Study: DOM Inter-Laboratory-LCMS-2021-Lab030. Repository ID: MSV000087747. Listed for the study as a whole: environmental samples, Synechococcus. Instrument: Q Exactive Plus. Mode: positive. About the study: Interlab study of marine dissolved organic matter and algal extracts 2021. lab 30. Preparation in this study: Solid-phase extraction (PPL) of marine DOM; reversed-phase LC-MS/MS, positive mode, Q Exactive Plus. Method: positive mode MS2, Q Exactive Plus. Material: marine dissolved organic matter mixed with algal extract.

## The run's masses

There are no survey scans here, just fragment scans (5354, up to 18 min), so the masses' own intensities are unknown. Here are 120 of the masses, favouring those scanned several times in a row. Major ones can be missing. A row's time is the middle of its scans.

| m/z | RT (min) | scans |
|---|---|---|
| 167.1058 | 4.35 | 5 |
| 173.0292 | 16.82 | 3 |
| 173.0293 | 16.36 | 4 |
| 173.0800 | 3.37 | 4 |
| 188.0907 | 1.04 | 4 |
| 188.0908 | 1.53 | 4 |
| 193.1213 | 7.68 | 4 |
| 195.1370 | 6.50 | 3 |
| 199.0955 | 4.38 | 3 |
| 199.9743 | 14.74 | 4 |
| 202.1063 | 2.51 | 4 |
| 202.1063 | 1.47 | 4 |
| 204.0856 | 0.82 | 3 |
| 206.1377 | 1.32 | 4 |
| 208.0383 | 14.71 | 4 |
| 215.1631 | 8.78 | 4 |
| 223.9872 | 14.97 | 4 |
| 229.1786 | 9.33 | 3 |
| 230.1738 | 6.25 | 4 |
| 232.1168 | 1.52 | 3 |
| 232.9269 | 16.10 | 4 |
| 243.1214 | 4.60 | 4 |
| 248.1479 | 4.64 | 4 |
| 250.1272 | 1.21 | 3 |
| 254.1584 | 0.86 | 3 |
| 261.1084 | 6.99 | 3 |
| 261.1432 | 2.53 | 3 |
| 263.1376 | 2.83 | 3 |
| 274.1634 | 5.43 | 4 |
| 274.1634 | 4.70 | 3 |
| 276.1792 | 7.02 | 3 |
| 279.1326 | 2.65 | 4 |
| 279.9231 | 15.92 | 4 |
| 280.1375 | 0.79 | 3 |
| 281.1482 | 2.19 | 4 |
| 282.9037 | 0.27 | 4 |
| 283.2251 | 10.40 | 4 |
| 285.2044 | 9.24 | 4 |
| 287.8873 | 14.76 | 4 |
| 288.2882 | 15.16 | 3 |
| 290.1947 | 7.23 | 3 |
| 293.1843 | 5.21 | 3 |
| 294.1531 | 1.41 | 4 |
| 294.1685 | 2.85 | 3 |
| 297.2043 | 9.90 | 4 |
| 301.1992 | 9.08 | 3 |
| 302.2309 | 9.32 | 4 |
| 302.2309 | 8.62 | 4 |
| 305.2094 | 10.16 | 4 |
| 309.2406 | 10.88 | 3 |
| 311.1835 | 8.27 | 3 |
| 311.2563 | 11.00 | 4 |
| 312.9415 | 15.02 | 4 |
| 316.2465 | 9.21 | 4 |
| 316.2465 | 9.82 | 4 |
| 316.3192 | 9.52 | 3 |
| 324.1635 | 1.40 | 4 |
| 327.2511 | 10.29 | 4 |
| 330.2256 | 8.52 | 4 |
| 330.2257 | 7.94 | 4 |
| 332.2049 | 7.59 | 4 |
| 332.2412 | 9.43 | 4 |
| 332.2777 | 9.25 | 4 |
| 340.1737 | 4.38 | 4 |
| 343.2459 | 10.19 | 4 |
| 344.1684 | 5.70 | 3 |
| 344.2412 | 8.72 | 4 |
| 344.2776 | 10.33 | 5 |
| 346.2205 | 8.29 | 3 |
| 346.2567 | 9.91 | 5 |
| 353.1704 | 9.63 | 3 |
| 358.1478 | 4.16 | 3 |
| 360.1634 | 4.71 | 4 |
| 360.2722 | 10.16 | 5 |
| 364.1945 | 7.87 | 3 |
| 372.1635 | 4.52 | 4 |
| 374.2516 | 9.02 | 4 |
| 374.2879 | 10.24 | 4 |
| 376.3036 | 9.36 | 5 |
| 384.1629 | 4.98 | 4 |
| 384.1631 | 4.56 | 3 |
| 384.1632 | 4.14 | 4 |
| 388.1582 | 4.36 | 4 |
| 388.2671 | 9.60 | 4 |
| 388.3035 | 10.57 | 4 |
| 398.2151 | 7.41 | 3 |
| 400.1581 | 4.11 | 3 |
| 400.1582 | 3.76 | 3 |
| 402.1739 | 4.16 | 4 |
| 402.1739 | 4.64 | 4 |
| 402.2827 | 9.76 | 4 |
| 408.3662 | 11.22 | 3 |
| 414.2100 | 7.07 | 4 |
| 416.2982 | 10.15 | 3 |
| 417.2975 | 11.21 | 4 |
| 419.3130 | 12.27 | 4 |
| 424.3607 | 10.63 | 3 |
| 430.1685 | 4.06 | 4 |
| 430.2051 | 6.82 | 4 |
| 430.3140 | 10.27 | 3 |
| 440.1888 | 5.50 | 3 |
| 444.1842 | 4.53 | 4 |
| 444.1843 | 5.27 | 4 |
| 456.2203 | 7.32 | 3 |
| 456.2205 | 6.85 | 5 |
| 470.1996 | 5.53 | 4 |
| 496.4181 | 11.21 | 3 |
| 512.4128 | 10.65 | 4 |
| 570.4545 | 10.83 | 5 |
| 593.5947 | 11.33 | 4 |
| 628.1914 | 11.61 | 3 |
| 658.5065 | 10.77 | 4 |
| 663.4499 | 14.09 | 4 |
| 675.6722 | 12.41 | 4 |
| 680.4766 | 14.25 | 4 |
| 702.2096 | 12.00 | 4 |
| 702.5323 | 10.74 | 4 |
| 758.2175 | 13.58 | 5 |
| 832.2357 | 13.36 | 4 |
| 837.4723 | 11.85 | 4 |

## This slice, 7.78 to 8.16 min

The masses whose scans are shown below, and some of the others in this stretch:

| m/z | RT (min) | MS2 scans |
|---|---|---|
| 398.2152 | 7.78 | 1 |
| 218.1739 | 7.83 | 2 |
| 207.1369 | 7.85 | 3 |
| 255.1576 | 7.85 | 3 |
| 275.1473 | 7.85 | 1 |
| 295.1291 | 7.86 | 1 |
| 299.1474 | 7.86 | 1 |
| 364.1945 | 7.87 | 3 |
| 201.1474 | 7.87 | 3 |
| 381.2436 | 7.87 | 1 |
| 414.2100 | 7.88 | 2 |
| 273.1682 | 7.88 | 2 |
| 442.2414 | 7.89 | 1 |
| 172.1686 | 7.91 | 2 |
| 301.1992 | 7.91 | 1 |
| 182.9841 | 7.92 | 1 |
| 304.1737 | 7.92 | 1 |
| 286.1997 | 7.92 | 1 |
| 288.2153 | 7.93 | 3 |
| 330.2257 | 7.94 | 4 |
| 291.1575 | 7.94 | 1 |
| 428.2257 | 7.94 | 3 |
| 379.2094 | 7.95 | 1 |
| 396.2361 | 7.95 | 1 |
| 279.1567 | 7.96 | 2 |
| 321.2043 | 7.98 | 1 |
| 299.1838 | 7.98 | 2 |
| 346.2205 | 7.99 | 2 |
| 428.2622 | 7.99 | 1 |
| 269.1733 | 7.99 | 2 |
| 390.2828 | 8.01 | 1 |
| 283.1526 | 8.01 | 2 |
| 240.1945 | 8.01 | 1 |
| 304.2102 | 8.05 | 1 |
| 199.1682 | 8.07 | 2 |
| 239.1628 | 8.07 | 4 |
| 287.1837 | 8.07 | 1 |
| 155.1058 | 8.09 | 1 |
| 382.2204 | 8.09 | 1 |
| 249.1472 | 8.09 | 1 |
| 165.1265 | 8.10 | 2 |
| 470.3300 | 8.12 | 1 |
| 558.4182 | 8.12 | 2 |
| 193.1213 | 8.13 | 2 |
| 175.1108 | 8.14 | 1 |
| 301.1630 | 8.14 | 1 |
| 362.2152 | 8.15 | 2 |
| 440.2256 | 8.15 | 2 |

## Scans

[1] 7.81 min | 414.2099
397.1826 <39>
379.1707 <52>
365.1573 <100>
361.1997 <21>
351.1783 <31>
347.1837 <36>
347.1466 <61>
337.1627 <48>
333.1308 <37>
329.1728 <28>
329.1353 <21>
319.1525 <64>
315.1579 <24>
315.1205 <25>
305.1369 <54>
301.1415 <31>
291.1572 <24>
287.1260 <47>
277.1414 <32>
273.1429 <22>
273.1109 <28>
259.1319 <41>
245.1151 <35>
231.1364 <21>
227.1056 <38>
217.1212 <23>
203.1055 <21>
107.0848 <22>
Ion C20H32NO8+, likely [M+NH4]+ of C20H28O8; structure open. Estimated probability 0.96.
Peak assignments:
- 107.0848 C8H11+
- 203.1055 C13H15O2+
- 217.1212 C14H17O2+
- 227.1056 C15H15O2+
- 231.1364 C15H19O2+
- 277.1414 C16H21O4+
- 287.1260 C17H19O4+
- 291.1572 C17H23O4+
- 301.1415 C18H21O4+
- 305.1369 C17H21O5+
- 315.1205 C18H19O5+
- 315.1579 C19H23O4+
- 319.1525 C18H23O5+
- 333.1308 C18H21O6+
- 337.1627 C18H25O6+ loss of C2H7NO2
- 347.1466 C19H23O6+
- 351.1783 C19H27O6+ loss of CH5NO2
- 365.1573 C19H25O7+
- 397.1826 C20H29O8+ loss of NH3

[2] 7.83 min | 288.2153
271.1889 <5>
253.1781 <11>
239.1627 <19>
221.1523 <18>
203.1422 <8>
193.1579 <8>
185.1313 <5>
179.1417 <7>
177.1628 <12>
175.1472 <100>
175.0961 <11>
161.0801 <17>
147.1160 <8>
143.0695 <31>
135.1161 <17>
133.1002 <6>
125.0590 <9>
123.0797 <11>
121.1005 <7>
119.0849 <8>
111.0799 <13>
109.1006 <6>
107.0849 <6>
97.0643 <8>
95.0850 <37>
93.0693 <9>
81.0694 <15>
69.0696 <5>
Ion formula C15H30NO4+; adduct and structure open. Estimated probability 1.00.
Peak assignments:
- 69.0696 C5H9+
- 81.0694 C6H9+
- 93.0693 C7H9+
- 95.0850 C7H11+
- 97.0643 C6H9O+
- 107.0849 C8H11+
- 109.1006 C8H13+
- 111.0799 C7H11O+
- 119.0849 C9H11+
- 121.1005 C9H13+
- 123.0797 C8H11O+
- 125.0590 C7H9O2+
- 133.1002 C10H13+
- 135.1161 C10H15+
- 143.0695 C7H11O3+
- 147.1160 C11H15+
- 161.0801 C7H13O4+
- 175.0961 C8H15O4+
- 175.1472 C13H19+
- 177.1628 C13H21+
- 179.1417 C12H19O+
- 185.1313 C14H17+
- 193.1579 C13H21O+
- 203.1422 C14H19O+
- 221.1523 C14H21O2+
- 239.1627 C14H23O3+
- 253.1781 C15H25O3+ loss of H2O + NH3
- 271.1889 C15H27O4+ loss of NH3

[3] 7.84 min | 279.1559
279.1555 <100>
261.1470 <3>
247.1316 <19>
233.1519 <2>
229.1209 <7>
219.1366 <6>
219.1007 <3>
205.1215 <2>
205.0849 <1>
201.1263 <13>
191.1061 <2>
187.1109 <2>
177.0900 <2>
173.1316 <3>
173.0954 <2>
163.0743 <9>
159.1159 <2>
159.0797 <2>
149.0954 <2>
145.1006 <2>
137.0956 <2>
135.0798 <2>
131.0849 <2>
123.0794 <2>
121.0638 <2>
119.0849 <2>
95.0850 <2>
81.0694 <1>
Ion formula probably C14H24NaO4+. This ion alone may not settle the call.

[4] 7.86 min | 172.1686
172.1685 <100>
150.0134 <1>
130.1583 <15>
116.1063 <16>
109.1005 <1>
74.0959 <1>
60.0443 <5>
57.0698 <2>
[M+H]+ of C10H21NO, probably N,N-Dibutylacetamide, CCCCN(CCCC)C(C)=O. Estimated probability 0.71.
Candidates for C10H21NO [M+H]+, with the chance of each:
- N,N-Dibutylacetamide, CCCCN(CCCC)C(C)=O: 0.71
- none of these: 0.29
Peak assignments:
- 57.0698 C4H9+ (piece *CCCC)
- 60.0443 C2H6NO+
- 74.0959 C4H12N+ loss of C6H10O
- 109.1005 C8H13+
- 116.1063 C6H14NO+ (piece *N(CCCC)C(C)=O)
- 130.1583 C8H20N+ loss of C2H2O
- 172.1685 precursor

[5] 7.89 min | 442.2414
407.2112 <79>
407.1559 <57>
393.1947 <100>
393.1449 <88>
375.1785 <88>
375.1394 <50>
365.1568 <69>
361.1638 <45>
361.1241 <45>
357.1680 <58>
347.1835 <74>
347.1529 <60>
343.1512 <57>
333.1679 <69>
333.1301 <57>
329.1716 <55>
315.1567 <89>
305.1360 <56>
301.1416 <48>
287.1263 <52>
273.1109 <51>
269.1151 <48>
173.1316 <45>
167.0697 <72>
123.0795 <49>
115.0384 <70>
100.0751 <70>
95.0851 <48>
Ion formula C22H36NO8+; adduct and structure open.

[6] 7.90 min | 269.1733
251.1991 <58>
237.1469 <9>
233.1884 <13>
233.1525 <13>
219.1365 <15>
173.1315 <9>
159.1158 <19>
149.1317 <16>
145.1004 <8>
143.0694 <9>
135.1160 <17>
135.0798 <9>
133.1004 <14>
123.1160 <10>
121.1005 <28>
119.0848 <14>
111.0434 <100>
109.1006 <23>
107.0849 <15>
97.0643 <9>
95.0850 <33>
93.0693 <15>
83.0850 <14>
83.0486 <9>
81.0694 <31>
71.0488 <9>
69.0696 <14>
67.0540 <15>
Ion formula C15H25O4+; adduct and structure open. Estimated probability 1.00.
Peak assignments:
- 67.0540 C5H7+
- 69.0696 C5H9+
- 71.0488 C4H7O+
- 81.0694 C6H9+
- 83.0486 C5H7O+
- 83.0850 C6H11+
- 93.0693 C7H9+
- 95.0850 C7H11+
- 97.0643 C6H9O+
- 107.0849 C8H11+
- 109.1006 C8H13+
- 111.0434 C6H7O2+
- 119.0848 C9H11+
- 121.1005 C9H13+
- 123.1160 C9H15+
- 133.1004 C10H13+
- 135.0798 C9H11O+
- 135.1160 C10H15+
- 143.0694 C7H11O3+
- 145.1004 C11H13+
- 149.1317 C11H17+
- 159.1158 C12H15+
- 173.1315 C13H17+
- 219.1365 C14H19O2+
- 233.1525 C15H21O2+ loss of 2 H2O
- 237.1469 C14H21O3+ loss of CH4O

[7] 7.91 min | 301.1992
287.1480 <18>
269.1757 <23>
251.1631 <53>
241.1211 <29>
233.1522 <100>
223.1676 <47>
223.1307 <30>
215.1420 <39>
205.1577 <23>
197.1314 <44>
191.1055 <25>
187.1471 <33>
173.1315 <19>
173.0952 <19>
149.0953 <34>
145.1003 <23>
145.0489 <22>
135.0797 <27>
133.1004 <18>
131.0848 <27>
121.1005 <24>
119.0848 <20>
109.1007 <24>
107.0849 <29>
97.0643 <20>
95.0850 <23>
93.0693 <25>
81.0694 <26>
Ion C16H29O5+, likely [M+H]+ of C16H28O5; structure open. Estimated probability 0.85.
Peak assignments:
- 81.0694 C6H9+
- 93.0693 C7H9+
- 95.0850 C7H11+
- 97.0643 C6H9O+
- 107.0849 C8H11+
- 109.1007 C8H13+
- 119.0848 C9H11+
- 121.1005 C9H13+
- 131.0848 C10H11+
- 133.1004 C10H13+
- 135.0797 C9H11O+
- 145.0489 C6H9O4+
- 145.1003 C11H13+
- 149.0953 C10H13O+
- 173.1315 C13H17+
- 187.1471 C14H19+
- 197.1314 C15H17+
- 205.1577 C14H21O+
- 215.1420 C15H19O+
- 223.1307 C13H19O3+
- 223.1676 C14H23O2+ loss of C2H6O3
- 233.1522 C15H21O2+
- 251.1631 C15H23O3+

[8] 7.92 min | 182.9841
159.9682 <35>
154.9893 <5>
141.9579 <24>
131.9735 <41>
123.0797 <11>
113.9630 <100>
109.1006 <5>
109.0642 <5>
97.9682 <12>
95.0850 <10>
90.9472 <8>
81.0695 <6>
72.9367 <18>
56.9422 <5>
Likely inorganic or metal-containing ion. Estimated probability 0.80.

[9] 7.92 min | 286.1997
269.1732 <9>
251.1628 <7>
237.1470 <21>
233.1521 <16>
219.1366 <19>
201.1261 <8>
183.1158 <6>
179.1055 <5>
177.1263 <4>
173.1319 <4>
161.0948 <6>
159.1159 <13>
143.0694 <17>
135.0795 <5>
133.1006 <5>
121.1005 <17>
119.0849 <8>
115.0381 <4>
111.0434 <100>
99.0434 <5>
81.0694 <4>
Ion formula C15H28NO4+; adduct and structure open. Estimated probability 1.00.
Peak assignments:
- 81.0694 C6H9+
- 99.0434 C5H7O2+
- 111.0434 C6H7O2+
- 115.0381 C5H7O3+
- 119.0849 C9H11+
- 121.1005 C9H13+
- 133.1006 C10H13+
- 135.0795 C9H11O+
- 143.0694 C7H11O3+
- 159.1159 C12H15+
- 173.1319 C13H17+
- 177.1263 C12H17O+
- 183.1158 C14H15+
- 201.1261 C14H17O+
- 219.1366 C14H19O2+
- 233.1521 C15H21O2+ loss of 2 H2O + NH3
- 237.1470 C14H21O3+
- 251.1628 C15H23O3+ loss of H2O + NH3
- 269.1732 C15H25O4+ loss of NH3

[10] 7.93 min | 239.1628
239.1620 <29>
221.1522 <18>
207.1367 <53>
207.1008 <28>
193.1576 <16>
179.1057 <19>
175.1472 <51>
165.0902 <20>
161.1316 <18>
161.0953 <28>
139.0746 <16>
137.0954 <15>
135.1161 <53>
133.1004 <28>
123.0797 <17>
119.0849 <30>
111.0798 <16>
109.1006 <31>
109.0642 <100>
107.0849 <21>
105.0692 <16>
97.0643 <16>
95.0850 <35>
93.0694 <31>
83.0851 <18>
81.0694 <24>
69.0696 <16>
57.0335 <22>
Ion formula C14H23O3+; adduct and structure open. Estimated probability 1.00.
Peak assignments:
- 57.0335 C3H5O+
- 69.0696 C5H9+
- 81.0694 C6H9+
- 83.0851 C6H11+
- 93.0694 C7H9+
- 95.0850 C7H11+
- 97.0643 C6H9O+
- 105.0692 C8H9+
- 107.0849 C8H11+
- 109.0642 C7H9O+
- 109.1006 C8H13+
- 111.0798 C7H11O+
- 119.0849 C9H11+
- 123.0797 C8H11O+
- 133.1004 C10H13+
- 135.1161 C10H15+
- 137.0954 C9H13O+
- 139.0746 C8H11O2+
- 161.0953 C11H13O+
- 161.1316 C12H17+ loss of C2H6O3
- 165.0902 C10H13O2+ loss of C4H10O
- 175.1472 C13H19+ loss of CH2O2 + H2O
- 179.1057 C11H15O2+ loss of C3H8O
- 193.1576 C13H21O+ loss of CH2O2
- 207.1367 C13H19O2+ loss of CH4O
- 221.1522 C14H21O2+ loss of H2O
- 239.1620 precursor

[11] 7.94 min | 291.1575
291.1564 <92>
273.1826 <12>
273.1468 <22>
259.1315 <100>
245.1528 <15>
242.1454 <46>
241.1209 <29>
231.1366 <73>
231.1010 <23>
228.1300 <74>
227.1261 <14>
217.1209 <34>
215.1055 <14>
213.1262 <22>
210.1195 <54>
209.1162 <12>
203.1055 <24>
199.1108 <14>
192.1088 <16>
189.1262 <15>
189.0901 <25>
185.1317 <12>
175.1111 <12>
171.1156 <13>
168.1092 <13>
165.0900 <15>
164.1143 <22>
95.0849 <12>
Ion formula C17H23O4+; adduct and structure open. Estimated probability 0.99.
Peak assignments:
- 95.0849 C7H11+
- 165.0900 C10H13O2+
- 171.1156 C13H15+
- 175.1111 C12H15O+
- 185.1317 C14H17+
- 189.0901 C12H13O2+
- 189.1262 C13H17O+
- 199.1108 C14H15O+ loss of C3H8O3
- 203.1055 C13H15O2+ loss of C4H8O2
- 209.1162 C12H17O3+ loss of C5H6O
- 213.1262 C15H17O+ loss of C2H6O3
- 215.1055 C14H15O2+ loss of C3H8O2
- 217.1209 C14H17O2+ loss of C3H6O2
- 227.1261 C12H19O4+ loss of C5H4
- 231.1010 C14H15O3+ loss of C3H8O
- 231.1366 C15H19O2+ loss of C2H4O2
- 241.1209 C16H17O2+
- 245.1528 C16H21O2+ loss of CH2O2
- 259.1315 C16H19O3+ loss of CH4O
- 273.1468 C17H21O3+ loss of H2O
- 291.1564 precursor

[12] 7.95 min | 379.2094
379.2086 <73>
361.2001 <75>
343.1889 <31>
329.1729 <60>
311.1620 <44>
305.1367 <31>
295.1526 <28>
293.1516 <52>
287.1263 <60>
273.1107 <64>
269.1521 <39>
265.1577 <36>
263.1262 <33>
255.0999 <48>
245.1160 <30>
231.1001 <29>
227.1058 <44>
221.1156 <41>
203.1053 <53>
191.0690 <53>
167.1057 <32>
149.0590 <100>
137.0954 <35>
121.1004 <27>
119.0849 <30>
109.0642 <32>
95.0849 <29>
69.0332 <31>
Ion formula C21H31O6+; adduct and structure open. Estimated probability 1.00.
Peak assignments:
- 69.0332 C4H5O+
- 95.0849 C7H11+
- 109.0642 C7H9O+
- 119.0849 C9H11+
- 121.1004 C9H13+
- 137.0954 C9H13O+
- 149.0590 C9H9O2+
- 167.1057 C10H15O2+
- 191.0690 C11H11O3+
- 203.1053 C13H15O2+
- 221.1156 C13H17O3+
- 231.1001 C14H15O3+
- 245.1160 C15H17O3+
- 263.1262 C15H19O4+
- 265.1577 C19H21O+
- 269.1521 C18H21O2+
- 293.1516 C20H21O2+
- 295.1526 C16H23O5+ loss of C5H8O
- 305.1367 C17H21O5+ loss of C4H10O
- 311.1620 C20H23O3+
- 329.1729 C20H25O4+
- 343.1889 C21H27O4+ loss of 2 H2O
- 379.2086 precursor

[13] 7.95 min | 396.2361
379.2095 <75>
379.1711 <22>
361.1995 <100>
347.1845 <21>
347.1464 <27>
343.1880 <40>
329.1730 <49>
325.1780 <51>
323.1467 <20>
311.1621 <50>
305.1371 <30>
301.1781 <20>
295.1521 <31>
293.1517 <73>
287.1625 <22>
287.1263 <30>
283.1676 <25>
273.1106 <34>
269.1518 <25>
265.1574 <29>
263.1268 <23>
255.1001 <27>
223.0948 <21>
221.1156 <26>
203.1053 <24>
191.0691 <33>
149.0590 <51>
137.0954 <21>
Ion C21H34NO6+, likely [M+NH4]+ of C21H30O6; structure open. Estimated probability 0.96.
Peak assignments:
- 137.0954 C9H13O+
- 149.0590 C9H9O2+
- 191.0691 C11H11O3+
- 203.1053 C13H15O2+
- 221.1156 C13H17O3+
- 223.0948 C12H15O4+
- 263.1268 C15H19O4+
- 265.1574 C19H21O+
- 269.1518 C18H21O2+
- 283.1676 C19H23O2+
- 287.1625 C18H23O3+
- 293.1517 C20H21O2+
- 295.1521 C16H23O5+
- 301.1781 C19H25O3+
- 311.1621 C20H23O3+
- 323.1467 C17H23O6+ loss of C4H11N
- 325.1780 C21H25O3+
- 329.1730 C20H25O4+
- 343.1880 C21H27O4+ loss of 2 H2O + NH3
- 361.1995 C21H29O5+ loss of H2O + NH3
- 379.2095 C21H31O6+ loss of NH3

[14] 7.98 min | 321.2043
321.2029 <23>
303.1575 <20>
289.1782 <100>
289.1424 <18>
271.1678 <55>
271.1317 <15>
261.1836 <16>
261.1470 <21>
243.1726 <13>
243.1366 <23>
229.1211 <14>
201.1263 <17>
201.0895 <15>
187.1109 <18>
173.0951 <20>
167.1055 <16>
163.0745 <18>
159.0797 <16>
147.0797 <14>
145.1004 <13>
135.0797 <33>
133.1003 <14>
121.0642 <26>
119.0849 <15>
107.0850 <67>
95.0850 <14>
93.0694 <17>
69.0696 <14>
Ion formula C19H29O4+; adduct and structure open. Estimated probability 1.00.
Peak assignments:
- 69.0696 C5H9+
- 93.0694 C7H9+
- 95.0850 C7H11+
- 107.0850 C8H11+
- 119.0849 C9H11+
- 121.0642 C8H9O+
- 133.1003 C10H13+
- 135.0797 C9H11O+
- 145.1004 C11H13+
- 147.0797 C10H11O+
- 159.0797 C11H11O+
- 163.0745 C10H11O2+
- 167.1055 C10H15O2+
- 173.0951 C12H13O+
- 187.1109 C13H15O+
- 201.1263 C14H17O+
- 243.1366 C16H19O2+
- 243.1726 C17H23O+ loss of C2H6O3
- 261.1470 C16H21O3+ loss of C3H8O
- 261.1836 C17H25O2+ loss of C2H4O2
- 271.1678 C18H23O2+
- 289.1782 C18H25O3+ loss of CH4O
- 321.2029 precursor

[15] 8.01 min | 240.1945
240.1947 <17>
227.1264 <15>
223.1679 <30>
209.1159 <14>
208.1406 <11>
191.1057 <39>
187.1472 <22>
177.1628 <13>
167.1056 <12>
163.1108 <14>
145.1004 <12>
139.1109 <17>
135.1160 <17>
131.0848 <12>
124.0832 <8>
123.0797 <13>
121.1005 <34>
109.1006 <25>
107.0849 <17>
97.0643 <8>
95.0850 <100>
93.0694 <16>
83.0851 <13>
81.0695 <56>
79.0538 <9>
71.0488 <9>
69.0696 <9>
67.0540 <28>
Ion formula C14H26NO2+; adduct and structure open. Estimated probability 0.99.
Peak assignments:
- 67.0540 C5H7+
- 69.0696 C5H9+
- 71.0488 C4H7O+
- 79.0538 C6H7+
- 81.0695 C6H9+
- 83.0851 C6H11+
- 93.0694 C7H9+
- 95.0850 C7H11+
- 97.0643 C6H9O+
- 107.0849 C8H11+
- 109.1006 C8H13+
- 121.1005 C9H13+
- 123.0797 C8H11O+
- 131.0848 C10H11+
- 135.1160 C10H15+
- 139.1109 C9H15O+
- 145.1004 C11H13+
- 163.1108 C11H15O+
- 167.1056 C10H15O2+ loss of C4H11N
- 177.1628 C13H21+ loss of CH5NO2
- 187.1472 C14H19+ loss of 2 H2O + NH3
- 223.1679 C14H23O2+ loss of NH3
- 240.1947 precursor

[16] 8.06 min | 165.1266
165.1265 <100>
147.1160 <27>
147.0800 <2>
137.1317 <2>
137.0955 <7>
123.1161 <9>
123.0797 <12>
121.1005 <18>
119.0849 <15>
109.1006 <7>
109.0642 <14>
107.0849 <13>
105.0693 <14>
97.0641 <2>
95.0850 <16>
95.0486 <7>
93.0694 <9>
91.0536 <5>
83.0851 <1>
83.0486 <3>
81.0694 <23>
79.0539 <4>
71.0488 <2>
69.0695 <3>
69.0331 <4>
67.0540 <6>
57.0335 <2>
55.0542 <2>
Ion formula C11H17O+; adduct and structure open. Estimated probability 1.00.
Peak assignments:
- 55.0542 C4H7+
- 57.0335 C3H5O+
- 67.0540 C5H7+ loss of C6H10O
- 69.0331 C4H5O+ loss of C7H12
- 69.0695 C5H9+ loss of C6H8O
- 71.0488 C4H7O+ loss of C7H10
- 79.0539 C6H7+ loss of C5H10O
- 81.0694 C6H9+ loss of C5H8O
- 83.0486 C5H7O+ loss of C6H10
- 83.0851 C6H11+ loss of C5H6O
- 91.0536 C7H7+ loss of C4H10O
- 93.0694 C7H9+ loss of C4H8O
- 95.0486 C6H7O+ loss of C5H10
- 95.0850 C7H11+ loss of C4H6O
- 97.0641 C6H9O+ loss of C5H8
- 105.0693 C8H9+ loss of C3H8O
- 107.0849 C8H11+ loss of C3H6O
- 109.0642 C7H9O+ loss of C4H8
- 109.1006 C8H13+ loss of C3H4O
- 119.0849 C9H11+ loss of C2H6O
- 121.1005 C9H13+ loss of C2H4O
- 123.0797 C8H11O+ loss of C3H6
- 123.1161 C9H15+ loss of C2H2O
- 137.0955 C9H13O+ loss of C2H4
- 137.1317 C10H17+ loss of CO
- 147.1160 C11H15+ loss of H2O
- 165.1265 precursor

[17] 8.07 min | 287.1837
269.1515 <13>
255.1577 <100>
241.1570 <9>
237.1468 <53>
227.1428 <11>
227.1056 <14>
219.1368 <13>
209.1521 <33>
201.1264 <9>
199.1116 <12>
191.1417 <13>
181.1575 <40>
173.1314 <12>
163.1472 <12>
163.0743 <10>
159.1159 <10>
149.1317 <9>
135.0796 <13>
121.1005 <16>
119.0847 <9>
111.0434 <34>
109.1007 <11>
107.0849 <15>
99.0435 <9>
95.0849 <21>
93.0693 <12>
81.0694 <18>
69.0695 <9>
Ion C15H27O5+, likely [M+H]+ of C15H26O5; structure open. Estimated probability 0.97.
Candidates for C15H26O5 [M+H]+, with the chance of each:
- COC(=O)CCC(=O)CCCCCCCCCC(=O)O (in silico): 0.06
- 4-oxopentadecanedioic acid, O=C(O)CCCCCCCCCCC(=O)CCC(=O)O: 0.04
- none of these: 0.90
Peak assignments:
- 69.0695 C5H9+
- 81.0694 C6H9+
- 93.0693 C7H9+
- 95.0849 C7H11+
- 99.0435 C5H7O2+
- 107.0849 C8H11+
- 109.1007 C8H13+
- 111.0434 C6H7O2+
- 119.0847 C9H11+
- 121.1005 C9H13+
- 135.0796 C9H11O+
- 149.1317 C11H17+
- 159.1159 C12H15+
- 163.1472 C12H19+
- 173.1314 C13H17+
- 181.1575 C12H21O+
- 191.1417 C13H19O+
- 201.1264 C14H17O+
- 209.1521 C13H21O2+ loss of C2H6O3
- 219.1368 C14H19O2+
- 237.1468 C14H21O3+
- 255.1577 C14H23O4+ loss of CH4O

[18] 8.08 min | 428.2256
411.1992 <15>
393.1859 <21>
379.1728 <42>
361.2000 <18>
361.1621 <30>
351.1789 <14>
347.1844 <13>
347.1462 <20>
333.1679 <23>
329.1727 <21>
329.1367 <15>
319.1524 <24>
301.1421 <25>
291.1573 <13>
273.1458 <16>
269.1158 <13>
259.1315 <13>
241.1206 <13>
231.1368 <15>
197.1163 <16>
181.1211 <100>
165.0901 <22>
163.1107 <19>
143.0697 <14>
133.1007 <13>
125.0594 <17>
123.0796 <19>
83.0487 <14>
Ion C21H34NO8+, likely [M+NH4]+ of C21H30O8; structure open. Estimated probability 0.96.
Peak assignments:
- 83.0487 C5H7O+
- 123.0796 C8H11O+
- 125.0594 C7H9O2+
- 133.1007 C10H13+
- 143.0697 C7H11O3+
- 163.1107 C11H15O+
- 165.0901 C10H13O2+
- 181.1211 C11H17O2+
- 197.1163 C11H17O3+
- 231.1368 C15H19O2+
- 291.1573 C17H23O4+
- 301.1421 C18H21O4+
- 319.1524 C18H23O5+
- 329.1367 C19H21O5+
- 329.1727 C20H25O4+
- 333.1679 C19H25O5+
- 347.1462 C19H23O6+
- 351.1789 C19H27O6+ loss of C2H7NO2
- 361.1621 C20H25O6+
- 379.1728 C20H27O7+
- 411.1992 C21H31O8+ loss of NH3

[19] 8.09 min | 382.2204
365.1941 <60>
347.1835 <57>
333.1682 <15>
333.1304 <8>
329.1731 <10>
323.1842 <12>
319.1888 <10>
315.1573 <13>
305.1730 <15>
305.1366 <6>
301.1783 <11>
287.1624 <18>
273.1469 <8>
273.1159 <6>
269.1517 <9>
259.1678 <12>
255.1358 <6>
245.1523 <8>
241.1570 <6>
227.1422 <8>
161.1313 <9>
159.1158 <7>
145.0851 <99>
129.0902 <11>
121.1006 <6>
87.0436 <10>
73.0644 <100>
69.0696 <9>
Ion C20H32NO6+, likely [M+NH4]+ of C20H28O6; structure open. Estimated probability 0.99.
Peak assignments:
- 69.0696 C5H9+
- 73.0644 C4H9O+
- 87.0436 C4H7O2+
- 121.1006 C9H13+
- 129.0902 C7H13O2+
- 145.0851 C7H13O3+
- 159.1158 C12H15+
- 161.1313 C12H17+
- 241.1570 C17H21O+
- 245.1523 C16H21O2+
- 255.1358 C17H19O2+
- 259.1678 C17H23O2+
- 269.1517 C18H21O2+
- 273.1469 C17H21O3+
- 287.1624 C18H23O3+
- 301.1783 C19H25O3+
- 305.1366 C17H21O5+
- 305.1730 C18H25O4+ loss of C2H7NO2
- 315.1573 C19H23O4+
- 319.1888 C19H27O4+ loss of CH5NO2
- 323.1842 C18H27O5+ loss of C2H5NO
- 329.1731 C20H25O4+ loss of 2 H2O + NH3
- 333.1682 C19H25O5+
- 347.1835 C20H27O5+ loss of H2O + NH3
- 365.1941 C20H29O6+ loss of NH3

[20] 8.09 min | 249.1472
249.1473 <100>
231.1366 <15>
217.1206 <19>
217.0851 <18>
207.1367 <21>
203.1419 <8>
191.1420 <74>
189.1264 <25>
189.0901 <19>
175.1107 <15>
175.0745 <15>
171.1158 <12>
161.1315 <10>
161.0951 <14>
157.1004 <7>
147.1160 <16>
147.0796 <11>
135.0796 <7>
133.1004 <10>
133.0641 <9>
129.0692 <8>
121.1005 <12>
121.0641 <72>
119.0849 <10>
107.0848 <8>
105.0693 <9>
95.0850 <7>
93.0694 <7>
Ion formula C15H21O3+; adduct and structure open. Estimated probability 1.00.
Peak assignments:
- 93.0694 C7H9+
- 95.0850 C7H11+
- 105.0693 C8H9+
- 107.0848 C8H11+
- 119.0849 C9H11+
- 121.0641 C8H9O+
- 121.1005 C9H13+
- 129.0692 C10H9+
- 133.0641 C9H9O+
- 133.1004 C10H13+
- 135.0796 C9H11O+
- 147.0796 C10H11O+
- 147.1160 C11H15+
- 157.1004 C12H13+ loss of C3H8O3
- 161.0951 C11H13O+ loss of C4H8O2
- 161.1315 C12H17+ loss of C3H4O3
- 171.1158 C13H15+ loss of C2H6O3
- 175.0745 C11H11O2+ loss of C4H10O
- 175.1107 C12H15O+ loss of C3H6O2
- 189.0901 C12H13O2+ loss of C3H8O
- 189.1264 C13H17O+ loss of C2H4O2
- 191.1420 C13H19O+ loss of C2H2O2
- 203.1419 C14H19O+ loss of CH2O2
- 207.1367 C13H19O2+ loss of C2H2O
- 217.1206 C14H17O2+ loss of CH4O
- 231.1366 C15H19O2+ loss of H2O
- 249.1473 precursor

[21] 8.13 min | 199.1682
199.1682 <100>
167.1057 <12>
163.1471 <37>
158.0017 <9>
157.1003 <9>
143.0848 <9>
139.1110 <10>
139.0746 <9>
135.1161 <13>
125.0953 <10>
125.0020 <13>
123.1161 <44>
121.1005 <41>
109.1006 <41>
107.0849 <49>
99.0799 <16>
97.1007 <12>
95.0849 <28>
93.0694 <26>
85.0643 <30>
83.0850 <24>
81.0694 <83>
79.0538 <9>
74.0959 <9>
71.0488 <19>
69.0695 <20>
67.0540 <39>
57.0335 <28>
Ion formula C12H23O2+; adduct and structure open. Estimated probability 1.00.
Peak assignments:
- 57.0335 C3H5O+
- 67.0540 C5H7+
- 69.0695 C5H9+
- 71.0488 C4H7O+
- 79.0538 C6H7+
- 81.0694 C6H9+
- 83.0850 C6H11+
- 85.0643 C5H9O+
- 93.0694 C7H9+
- 95.0849 C7H11+
- 97.1007 C7H13+
- 99.0799 C6H11O+
- 107.0849 C8H11+
- 109.1006 C8H13+ loss of C4H10O2
- 121.1005 C9H13+
- 123.1161 C9H15+ loss of C3H8O2
- 125.0953 C8H13O+ loss of C4H10O
- 135.1161 C10H15+
- 139.1110 C9H15O+ loss of C3H8O
- 163.1471 C12H19+ loss of 2 H2O
- 199.1682 precursor

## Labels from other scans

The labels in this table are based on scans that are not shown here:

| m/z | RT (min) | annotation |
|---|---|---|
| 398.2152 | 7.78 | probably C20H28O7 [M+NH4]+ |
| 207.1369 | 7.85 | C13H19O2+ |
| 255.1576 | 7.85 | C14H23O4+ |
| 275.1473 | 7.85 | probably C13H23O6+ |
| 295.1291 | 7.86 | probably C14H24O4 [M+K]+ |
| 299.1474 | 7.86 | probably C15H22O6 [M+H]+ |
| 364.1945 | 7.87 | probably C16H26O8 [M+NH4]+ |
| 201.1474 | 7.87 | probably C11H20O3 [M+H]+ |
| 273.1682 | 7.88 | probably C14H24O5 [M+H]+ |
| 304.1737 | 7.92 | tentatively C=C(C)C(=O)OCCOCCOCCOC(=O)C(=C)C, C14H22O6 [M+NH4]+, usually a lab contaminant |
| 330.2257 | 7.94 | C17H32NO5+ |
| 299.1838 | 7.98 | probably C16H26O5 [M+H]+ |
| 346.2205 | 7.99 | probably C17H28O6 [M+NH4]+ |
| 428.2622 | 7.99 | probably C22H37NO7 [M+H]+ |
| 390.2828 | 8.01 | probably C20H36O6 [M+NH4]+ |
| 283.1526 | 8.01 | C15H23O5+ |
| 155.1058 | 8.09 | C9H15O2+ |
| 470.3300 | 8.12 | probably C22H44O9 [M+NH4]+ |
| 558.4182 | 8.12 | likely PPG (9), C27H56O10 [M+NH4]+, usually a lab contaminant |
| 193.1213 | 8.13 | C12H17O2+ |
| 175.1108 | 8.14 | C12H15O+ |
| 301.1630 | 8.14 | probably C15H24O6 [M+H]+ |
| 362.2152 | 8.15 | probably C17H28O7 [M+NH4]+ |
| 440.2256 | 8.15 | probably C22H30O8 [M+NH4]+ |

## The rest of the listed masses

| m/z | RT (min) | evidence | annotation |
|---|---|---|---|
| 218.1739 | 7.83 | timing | probably [M+NH4]+ of the molecule that gives 201.1474 (C11H20O3) |
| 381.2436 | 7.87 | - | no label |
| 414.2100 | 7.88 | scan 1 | probably C20H28O8 [M+NH4]+ |
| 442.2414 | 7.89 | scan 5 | probably C22H36NO8+ |
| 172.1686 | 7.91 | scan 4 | likely N,N-Dibutylacetamide, C10H21NO [M+H]+, usually a lab contaminant |
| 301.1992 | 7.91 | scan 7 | probably C16H28O5 [M+H]+ |
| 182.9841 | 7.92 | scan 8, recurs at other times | probably an inorganic or metal-containing ion (perhaps background, or a peak's tail) |
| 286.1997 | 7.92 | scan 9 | C15H28NO4+ |
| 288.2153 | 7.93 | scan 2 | C15H30NO4+ |
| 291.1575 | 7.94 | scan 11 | C17H23O4+ |
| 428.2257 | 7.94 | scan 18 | probably C21H30O8 [M+NH4]+ |
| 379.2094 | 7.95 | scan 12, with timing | probably [M+H]+ of the molecule that gives 396.2361 (C21H30O6) |
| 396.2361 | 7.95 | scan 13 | probably C21H30O6 [M+NH4]+ |
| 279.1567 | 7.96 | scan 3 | tentatively C14H24NaO4+ |
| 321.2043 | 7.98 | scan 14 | C19H29O4+ |
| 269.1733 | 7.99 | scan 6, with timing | probably [M+H-H2O]+ of the molecule that gives 287.1837 (C15H26O5) |
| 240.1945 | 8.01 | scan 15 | C14H26NO2+ |
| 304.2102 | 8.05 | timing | probably [M+NH4]+ of the molecule that gives 287.1837 (C15H26O5) |
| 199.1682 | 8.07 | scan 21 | C12H23O2+ |
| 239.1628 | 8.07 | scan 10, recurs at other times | C14H23O3+ (perhaps background, or a peak's tail) |
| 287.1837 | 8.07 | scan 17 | probably C15H26O5 [M+H]+ |
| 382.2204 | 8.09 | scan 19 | probably C20H28O6 [M+NH4]+ |
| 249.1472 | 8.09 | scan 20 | C15H21O3+ |
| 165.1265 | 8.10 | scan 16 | C11H17O+ |

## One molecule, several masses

- At 7.87 min, 2 masses probably come from one molecule, C11H20O3: 201.1474 [M+H]+ and 218.1739 [M+NH4]+.
- At 7.95 min, 2 masses probably come from one molecule, C21H30O6: 396.2361 [M+NH4]+ and 379.2094 [M+H]+.
- At 8.07 min, 3 masses probably come from one molecule, C15H26O5: 287.1837 [M+H]+, 304.2102 [M+NH4]+ and 269.1733 [M+H-H2O]+.